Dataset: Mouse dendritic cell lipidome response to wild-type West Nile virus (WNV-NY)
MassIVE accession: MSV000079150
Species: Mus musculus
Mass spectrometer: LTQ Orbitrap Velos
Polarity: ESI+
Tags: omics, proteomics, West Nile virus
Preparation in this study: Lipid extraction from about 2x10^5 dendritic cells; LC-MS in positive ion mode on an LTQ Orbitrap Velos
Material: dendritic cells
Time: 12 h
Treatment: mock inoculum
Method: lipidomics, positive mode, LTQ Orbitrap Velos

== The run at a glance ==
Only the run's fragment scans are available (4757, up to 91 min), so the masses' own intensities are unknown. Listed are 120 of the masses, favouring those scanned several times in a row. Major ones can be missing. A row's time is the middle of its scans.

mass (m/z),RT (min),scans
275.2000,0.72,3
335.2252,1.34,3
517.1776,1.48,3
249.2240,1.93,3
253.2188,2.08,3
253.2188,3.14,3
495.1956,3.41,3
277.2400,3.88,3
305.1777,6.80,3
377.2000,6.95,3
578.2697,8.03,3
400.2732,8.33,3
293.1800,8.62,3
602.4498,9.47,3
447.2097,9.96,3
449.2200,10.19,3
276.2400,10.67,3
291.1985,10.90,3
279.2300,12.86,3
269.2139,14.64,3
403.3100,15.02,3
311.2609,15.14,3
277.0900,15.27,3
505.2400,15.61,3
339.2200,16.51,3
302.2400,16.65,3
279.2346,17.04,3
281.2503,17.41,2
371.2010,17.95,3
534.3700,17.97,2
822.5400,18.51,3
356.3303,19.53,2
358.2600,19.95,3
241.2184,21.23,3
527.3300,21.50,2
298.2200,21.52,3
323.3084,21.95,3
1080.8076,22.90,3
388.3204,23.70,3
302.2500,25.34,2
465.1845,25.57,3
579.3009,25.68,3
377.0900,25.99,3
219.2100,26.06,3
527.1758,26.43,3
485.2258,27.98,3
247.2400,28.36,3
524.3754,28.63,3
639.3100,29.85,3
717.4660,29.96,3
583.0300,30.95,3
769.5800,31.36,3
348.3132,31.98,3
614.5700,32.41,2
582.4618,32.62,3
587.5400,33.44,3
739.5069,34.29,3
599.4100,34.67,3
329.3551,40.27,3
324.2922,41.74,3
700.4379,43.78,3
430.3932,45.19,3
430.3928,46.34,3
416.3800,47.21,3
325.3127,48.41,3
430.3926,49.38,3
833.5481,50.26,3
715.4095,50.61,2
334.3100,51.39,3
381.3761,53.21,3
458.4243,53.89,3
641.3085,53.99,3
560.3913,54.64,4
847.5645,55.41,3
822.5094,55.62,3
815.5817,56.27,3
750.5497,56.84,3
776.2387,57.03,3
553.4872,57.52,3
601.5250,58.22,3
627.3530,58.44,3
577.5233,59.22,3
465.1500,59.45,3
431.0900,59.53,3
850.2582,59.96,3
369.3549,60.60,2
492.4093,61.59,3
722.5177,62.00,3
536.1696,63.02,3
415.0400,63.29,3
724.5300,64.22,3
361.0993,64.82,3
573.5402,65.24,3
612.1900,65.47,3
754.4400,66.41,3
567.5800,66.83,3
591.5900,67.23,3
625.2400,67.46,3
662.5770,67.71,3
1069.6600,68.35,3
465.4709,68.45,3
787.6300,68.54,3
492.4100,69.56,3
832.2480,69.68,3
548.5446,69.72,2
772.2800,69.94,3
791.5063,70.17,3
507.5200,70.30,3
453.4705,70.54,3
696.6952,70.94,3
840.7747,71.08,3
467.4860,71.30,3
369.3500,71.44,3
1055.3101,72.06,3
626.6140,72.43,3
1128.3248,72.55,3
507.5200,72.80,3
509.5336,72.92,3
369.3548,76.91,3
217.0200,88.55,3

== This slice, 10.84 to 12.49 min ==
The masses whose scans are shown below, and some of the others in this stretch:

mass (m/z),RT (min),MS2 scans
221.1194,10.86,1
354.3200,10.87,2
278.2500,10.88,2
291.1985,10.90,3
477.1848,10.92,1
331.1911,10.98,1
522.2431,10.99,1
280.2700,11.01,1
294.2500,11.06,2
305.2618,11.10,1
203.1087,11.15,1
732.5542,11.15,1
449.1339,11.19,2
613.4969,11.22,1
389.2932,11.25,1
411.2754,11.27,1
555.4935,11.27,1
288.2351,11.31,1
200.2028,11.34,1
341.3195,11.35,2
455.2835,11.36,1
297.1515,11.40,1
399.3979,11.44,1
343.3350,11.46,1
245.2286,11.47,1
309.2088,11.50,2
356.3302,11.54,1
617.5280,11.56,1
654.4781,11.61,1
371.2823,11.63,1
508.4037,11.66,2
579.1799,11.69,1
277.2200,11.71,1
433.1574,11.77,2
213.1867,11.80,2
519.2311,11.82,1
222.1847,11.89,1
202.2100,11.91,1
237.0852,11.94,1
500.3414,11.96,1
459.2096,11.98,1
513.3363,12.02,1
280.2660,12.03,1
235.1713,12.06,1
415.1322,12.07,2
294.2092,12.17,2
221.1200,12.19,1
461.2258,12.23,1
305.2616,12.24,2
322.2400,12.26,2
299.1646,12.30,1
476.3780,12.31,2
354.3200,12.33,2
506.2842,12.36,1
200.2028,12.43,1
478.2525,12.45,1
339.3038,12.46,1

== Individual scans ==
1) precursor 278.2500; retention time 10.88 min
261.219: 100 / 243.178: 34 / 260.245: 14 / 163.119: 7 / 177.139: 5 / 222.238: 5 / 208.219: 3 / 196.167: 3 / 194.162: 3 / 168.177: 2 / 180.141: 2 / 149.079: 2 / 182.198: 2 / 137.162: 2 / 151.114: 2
The ion is C18H32NO+. A better scan would help confirm this.

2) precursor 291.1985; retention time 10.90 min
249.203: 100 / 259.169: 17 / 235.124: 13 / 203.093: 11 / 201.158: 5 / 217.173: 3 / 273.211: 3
The ion is C18H27O3+. A better scan would help confirm this. Some main peaks are unassigned, so the spectrum may be mixed.

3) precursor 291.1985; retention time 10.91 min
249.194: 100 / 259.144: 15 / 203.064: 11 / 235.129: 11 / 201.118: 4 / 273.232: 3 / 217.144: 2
The ion is C18H27O3+. A better scan would help confirm this. Some main peaks are unassigned, so the spectrum may be mixed.

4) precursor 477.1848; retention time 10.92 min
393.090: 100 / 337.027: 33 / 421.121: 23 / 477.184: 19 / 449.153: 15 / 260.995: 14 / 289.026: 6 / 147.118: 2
Neutral losses: C2H4 to 449.153, C4H8 to 421.121. Tentative formulas, best first: C22H29N4O6S+ 0.31.

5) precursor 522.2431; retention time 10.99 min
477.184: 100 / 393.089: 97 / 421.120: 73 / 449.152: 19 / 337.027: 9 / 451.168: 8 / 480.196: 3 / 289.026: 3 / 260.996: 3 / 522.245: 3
Neutral losses: C2H7N to 477.184. Tentative formulas, best first: C32H32N3O4+ 0.50.

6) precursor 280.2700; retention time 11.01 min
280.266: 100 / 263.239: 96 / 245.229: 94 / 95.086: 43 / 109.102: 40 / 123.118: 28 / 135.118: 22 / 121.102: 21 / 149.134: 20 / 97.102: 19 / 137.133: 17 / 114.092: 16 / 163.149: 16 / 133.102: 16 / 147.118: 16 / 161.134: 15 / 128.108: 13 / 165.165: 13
Not annotated.

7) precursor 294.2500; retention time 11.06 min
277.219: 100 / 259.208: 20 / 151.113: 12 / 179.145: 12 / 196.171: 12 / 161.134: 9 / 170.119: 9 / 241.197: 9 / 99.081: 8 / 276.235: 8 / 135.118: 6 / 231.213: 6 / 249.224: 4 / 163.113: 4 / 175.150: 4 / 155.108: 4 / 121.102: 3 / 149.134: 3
Unknown.

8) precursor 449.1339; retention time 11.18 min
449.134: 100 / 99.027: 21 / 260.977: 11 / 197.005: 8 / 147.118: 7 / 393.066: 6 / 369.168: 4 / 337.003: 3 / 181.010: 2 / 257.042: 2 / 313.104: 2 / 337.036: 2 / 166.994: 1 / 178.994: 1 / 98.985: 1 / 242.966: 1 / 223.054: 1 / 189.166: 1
Neutral losses: HPO3 to 369.168. Fragments with one fitting formula: 147.118 C11H15+.

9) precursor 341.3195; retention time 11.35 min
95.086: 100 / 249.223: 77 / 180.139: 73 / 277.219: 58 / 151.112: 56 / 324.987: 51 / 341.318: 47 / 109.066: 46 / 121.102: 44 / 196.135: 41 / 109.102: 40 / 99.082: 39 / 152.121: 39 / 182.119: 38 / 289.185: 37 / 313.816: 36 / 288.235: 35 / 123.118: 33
Fragments with one fitting formula: 123.118 C9H15+, 121.102 C9H13+, 109.102 C8H13+, 109.066 C7H9O+, 95.086 C7H11+.

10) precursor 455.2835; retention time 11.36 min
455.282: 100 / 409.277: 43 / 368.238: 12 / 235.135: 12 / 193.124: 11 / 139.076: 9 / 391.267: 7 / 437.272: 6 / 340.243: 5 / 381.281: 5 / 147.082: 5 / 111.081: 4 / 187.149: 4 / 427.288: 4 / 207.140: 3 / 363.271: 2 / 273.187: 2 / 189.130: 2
Ion formula probably C28H39O5+. (p = 0.87).
Annotated peaks: 111.081 = C7H11O+; 139.076 = C8H11O2+; 147.082 = C10H11O+; 187.149 = C14H19+; 189.130 = C13H17O+; 193.124 = C12H17O2+; 207.140 = C13H19O2+; 235.135 = C14H19O3+; 273.187 = C18H25O2+; 340.243 = C23H32O2+•; 363.271 = C26H35O+; 368.238 = C24H32O3+•; 381.281 = C26H37O2+; 391.267 = C27H35O2+; 409.277 = C27H37O3+; 427.288 = C27H39O4+; 437.272 = C28H37O4+; 455.282 = C28H39O5+ precursor

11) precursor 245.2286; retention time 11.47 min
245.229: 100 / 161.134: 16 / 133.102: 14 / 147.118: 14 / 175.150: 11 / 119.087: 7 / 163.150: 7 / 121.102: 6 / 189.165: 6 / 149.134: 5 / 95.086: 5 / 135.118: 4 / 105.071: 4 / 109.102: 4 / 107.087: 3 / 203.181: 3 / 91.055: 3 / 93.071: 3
The ion is C18H29+. (p = 1.00).
Annotated peaks: 91.055 = C7H7+; 93.071 = C7H9+; 95.086 = C7H11+; 105.071 = C8H9+; 107.087 = C8H11+; 109.102 = C8H13+; 119.087 = C9H11+; 121.102 = C9H13+; 133.102 = C10H13+; 135.118 = C10H15+; 147.118 = C11H15+; 149.134 = C11H17+; 161.134 = C12H17+; 163.150 = C12H19+; 175.150 = C13H19+; 189.165 = C14H21+; 203.181 = C15H23+; 245.229 = C18H29+ precursor

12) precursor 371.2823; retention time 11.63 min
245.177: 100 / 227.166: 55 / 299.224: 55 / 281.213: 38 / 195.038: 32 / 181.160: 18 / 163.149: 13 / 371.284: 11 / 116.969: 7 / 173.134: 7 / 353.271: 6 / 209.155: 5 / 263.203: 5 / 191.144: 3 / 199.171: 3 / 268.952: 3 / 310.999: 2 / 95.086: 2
Ion C21H39O5+; neutral C21H38O5, RDBE 3; structure open.
Annotated peaks: 163.149 = C12H19+; 173.134 = C13H17+; 181.160 = C12H21O+; 209.155 = C13H21O2+; 227.166 = C13H23O3+; 245.177 = C13H25O4+; 281.213 = C17H29O3+; 299.224 = C17H31O4+; 353.271 = C21H37O4+; 371.284 = C21H39O5+ precursor

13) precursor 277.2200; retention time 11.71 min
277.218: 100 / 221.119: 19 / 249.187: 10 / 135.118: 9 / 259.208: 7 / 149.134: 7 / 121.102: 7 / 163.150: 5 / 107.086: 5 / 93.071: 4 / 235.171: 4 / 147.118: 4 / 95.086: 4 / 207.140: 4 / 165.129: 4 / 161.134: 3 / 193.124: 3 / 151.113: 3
Ion formula probably C18H29O2+. (p = 0.80).
Annotated peaks: 93.071 = C7H9+; 95.086 = C7H11+; 107.086 = C8H11+; 121.102 = C9H13+; 135.118 = C10H15+; 147.118 = C11H15+; 149.134 = C11H17+; 151.113 = C10H15O+; 161.134 = C12H17+; 163.150 = C12H19+; 165.129 = C11H17O+; 193.124 = C12H17O2+; 207.140 = C13H19O2+; 235.171 = C15H23O2+; 249.187 = C16H25O2+; 259.208 = C18H27O+; 277.218 = C18H29O2+ precursor

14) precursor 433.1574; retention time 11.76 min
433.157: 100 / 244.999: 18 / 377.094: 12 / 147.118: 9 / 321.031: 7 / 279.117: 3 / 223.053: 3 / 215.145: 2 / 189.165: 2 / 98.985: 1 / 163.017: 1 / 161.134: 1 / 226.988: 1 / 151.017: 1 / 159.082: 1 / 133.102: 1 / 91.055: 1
Neutral losses: C4H8 to 377.094. Fragments with one fitting formula: 161.134 C12H17+, 147.118 C11H15+. Tentative formulas, best first: C19H31O7P2+ 0.41; C24H27NaO4P+ 0.12.

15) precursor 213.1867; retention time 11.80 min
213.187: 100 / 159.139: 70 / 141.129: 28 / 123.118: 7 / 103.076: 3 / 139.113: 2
The ion is C13H25O2+. (p = 0.97). Likely class: Fatty Acyls.
Annotated peaks: 103.076 = C5H11O2+; 123.118 = C9H15+; 141.129 = C9H17O+; 159.139 = C9H19O2+; 213.187 = C13H25O2+ precursor

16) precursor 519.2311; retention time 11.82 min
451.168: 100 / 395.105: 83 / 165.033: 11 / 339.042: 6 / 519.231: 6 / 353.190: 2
Ion formula probably C24H41O8P2+. (p = 0.56).
Chance of each structure for C24H40O8P2 [M+H]+: CC1(C)COP(=O)(Oc2cc(C(C)(C)C)c(OP3(=O)OCC(C)(C)CO3)cc2C(C)(C)C)OC1 (in silico) 0.15; other 0.85
Annotated peaks: 165.033 = C5H10O4P+; 339.042 = C11H17O8P2+; 395.105 = C15H25O8P2+; 451.168 = C19H33O8P2+; 519.231 = C24H41O8P2+ precursor

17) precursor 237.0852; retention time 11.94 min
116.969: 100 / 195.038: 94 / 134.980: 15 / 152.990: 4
Reads as calcium adduct ion (CaC8H21O3S+). (p = 0.93)

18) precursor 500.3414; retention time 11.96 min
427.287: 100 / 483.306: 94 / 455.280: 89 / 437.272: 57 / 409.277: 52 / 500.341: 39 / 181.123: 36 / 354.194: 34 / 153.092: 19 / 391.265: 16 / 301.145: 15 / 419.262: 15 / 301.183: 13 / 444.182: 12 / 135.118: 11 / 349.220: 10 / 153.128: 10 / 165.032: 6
Neutral losses: C3H9NO2 to 409.277. Fragments with one fitting formula: 135.118 C10H15+.

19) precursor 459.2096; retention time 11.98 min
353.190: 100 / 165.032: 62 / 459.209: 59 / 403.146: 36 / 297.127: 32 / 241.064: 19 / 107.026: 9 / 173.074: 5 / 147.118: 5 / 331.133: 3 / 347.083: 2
Neutral losses: C4H8 to 403.146. Tentative formulas, best first: C22H37O6P2+ 0.42.

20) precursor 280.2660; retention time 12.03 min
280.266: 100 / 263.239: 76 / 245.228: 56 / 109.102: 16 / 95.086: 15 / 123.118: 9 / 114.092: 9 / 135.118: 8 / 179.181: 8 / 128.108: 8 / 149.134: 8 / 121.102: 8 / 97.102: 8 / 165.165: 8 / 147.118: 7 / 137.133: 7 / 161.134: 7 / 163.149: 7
Likely the lipid FA 18:2 amide (C18H33NO, [M+H]+). (p = 0.73).
Annotated peaks: 95.086 = C7H11+; 97.102 = C7H13+; 109.102 = C8H13+; 114.092 = C6H12NO+; 121.102 = C9H13+; 123.118 = C9H15+; 128.108 = C7H14NO+; 135.118 = C10H15+; 137.133 = C10H17+; 147.118 = C11H15+; 149.134 = C11H17+; 163.149 = C12H19+; 165.165 = C12H21+; 179.181 = C13H23+; 245.228 = C18H29+; 263.239 = C18H31O+; 280.266 = C18H34NO+ precursor

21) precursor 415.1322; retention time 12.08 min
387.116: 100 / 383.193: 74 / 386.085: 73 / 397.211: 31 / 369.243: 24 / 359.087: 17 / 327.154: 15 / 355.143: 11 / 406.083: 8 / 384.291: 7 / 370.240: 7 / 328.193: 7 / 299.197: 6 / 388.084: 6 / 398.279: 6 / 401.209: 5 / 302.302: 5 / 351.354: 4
The ion is C24H19N2O5+. A better scan would help confirm this. Some main peaks are unassigned, so the spectrum may be mixed.

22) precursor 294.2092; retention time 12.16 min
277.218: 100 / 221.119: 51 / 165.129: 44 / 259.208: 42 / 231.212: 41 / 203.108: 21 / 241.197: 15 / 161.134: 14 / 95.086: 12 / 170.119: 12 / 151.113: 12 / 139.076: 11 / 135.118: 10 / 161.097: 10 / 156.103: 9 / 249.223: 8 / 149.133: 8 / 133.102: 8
Fragments with one fitting formula: 170.119 C9H16NO2+, 165.129 C11H17O+, 161.134 C12H17+, 156.103 C8H14NO2+, 151.113 C10H15O+, 135.118 C10H15+, 133.102 C10H13+.

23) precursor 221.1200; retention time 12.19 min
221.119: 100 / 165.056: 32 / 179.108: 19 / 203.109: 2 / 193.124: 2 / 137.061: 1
Ion C13H17O3+, likely [M+H]+ of C13H16O3; structure open. (p = 0.80).
Annotated peaks: 165.056 = C9H9O3+; 179.108 = C11H15O2+; 193.124 = C12H17O2+; 203.109 = C13H15O2+; 221.119 = C13H17O3+ precursor

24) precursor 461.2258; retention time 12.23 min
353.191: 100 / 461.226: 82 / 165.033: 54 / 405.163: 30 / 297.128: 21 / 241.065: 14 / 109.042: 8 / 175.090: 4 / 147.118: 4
Neutral losses: C4H8 to 405.163. Tentative formulas, best first: C22H39O6P2+ 0.44.

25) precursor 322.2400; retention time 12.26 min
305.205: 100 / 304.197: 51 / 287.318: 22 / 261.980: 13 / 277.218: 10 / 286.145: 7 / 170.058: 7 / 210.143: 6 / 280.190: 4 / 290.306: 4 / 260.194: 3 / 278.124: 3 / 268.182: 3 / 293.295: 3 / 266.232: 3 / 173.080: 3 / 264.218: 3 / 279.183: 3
The ion is C19H32NO3+. A better scan would help confirm this. Some main peaks are unassigned, so the spectrum may be mixed.

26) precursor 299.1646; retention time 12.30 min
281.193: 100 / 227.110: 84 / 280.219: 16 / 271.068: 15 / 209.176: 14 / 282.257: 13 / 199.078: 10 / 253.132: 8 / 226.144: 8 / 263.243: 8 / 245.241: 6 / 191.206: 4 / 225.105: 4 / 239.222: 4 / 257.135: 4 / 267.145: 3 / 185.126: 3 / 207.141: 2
The ion is C17H24NaO3+. This ion alone may not settle the call. Some main peaks are unassigned, so the spectrum may be mixed.

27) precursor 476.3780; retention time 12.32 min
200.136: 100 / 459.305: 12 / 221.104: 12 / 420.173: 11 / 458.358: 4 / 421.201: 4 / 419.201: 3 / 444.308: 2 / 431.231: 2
Ion formula probably C29H50NO4+. Some main peaks are unassigned, so the spectrum may be mixed.

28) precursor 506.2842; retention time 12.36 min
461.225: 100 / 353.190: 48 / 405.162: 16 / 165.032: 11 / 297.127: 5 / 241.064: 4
Neutral losses: C2H7N to 461.225. Tentative formulas, best first: C24H46NO6P2+ 0.53. The first would be C24H45NO6P2 as [M+H]+. Assuming C24H46NO6P2+: peaks explained: 461.225 C22H39O6P2+, 405.162 C18H31O6P2+.

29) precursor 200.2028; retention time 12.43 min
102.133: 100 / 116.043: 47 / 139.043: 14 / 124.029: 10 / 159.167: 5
The ion is C12H26NO+. Some main peaks are unassigned, so the spectrum may be mixed.

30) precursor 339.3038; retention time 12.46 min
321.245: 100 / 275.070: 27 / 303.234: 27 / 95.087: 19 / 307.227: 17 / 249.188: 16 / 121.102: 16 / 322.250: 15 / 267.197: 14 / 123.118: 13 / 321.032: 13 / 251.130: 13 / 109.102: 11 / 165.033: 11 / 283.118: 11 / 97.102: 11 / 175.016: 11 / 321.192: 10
Fragments with one fitting formula: 123.118 C9H15+, 121.102 C9H13+, 109.102 C8H13+, 97.102 C7H13+, 95.087 C7H11+.

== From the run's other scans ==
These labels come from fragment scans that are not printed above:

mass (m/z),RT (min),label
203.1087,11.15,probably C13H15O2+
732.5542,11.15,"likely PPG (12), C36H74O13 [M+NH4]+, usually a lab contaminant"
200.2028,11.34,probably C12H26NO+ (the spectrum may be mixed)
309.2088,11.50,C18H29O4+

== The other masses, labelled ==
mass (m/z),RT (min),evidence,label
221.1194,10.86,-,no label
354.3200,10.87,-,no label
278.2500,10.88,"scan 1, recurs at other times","probably C18H32NO+ (perhaps background, or a peak's tail)"
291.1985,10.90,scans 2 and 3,probably C18H27O3+ (the spectrum may be mixed)
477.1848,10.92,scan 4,no label
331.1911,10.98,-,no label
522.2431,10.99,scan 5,no label
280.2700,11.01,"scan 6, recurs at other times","no label (perhaps background, or a peak's tail)"
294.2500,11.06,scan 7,no label
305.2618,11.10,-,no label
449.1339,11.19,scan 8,no label
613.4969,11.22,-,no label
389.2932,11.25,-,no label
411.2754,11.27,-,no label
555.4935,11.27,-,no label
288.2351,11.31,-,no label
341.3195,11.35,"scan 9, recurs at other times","no label (perhaps background, or a peak's tail)"
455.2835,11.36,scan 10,tentatively C28H39O5+
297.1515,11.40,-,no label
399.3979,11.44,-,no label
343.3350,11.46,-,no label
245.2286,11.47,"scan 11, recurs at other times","C18H29+ (perhaps background, or a peak's tail)"
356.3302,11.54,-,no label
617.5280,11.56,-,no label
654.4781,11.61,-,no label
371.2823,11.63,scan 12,C21H39O5+
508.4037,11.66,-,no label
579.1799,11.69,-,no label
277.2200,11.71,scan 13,tentatively C18H29O2+
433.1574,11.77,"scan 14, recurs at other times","no label (perhaps background, or a peak's tail)"
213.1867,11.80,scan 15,C13H25O2+
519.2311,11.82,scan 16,tentatively C24H41O8P2+
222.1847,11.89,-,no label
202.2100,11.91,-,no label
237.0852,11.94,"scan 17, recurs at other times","probably a calcium adduct ion (perhaps background, or a peak's tail)"
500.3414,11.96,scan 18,no label
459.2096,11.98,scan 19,no label
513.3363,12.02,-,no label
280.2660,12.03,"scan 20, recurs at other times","likely FA 18:2 amide, C18H33NO [M+H]+ (perhaps background, or a peak's tail)"
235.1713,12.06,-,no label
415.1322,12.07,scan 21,probably C24H19N2O5+ (the spectrum may be mixed)
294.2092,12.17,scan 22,no label
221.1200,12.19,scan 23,probably C13H16O3 [M+H]+
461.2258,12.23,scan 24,no label
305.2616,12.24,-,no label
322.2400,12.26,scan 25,probably C19H32NO3+ (the spectrum may be mixed)
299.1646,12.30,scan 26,probably C17H24NaO3+ (the spectrum may be mixed)
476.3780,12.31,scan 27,tentatively C29H50NO4+ (the spectrum may be mixed)
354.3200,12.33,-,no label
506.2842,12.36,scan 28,no label
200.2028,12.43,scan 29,probably C12H26NO+ (the spectrum may be mixed)
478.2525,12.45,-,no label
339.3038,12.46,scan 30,no label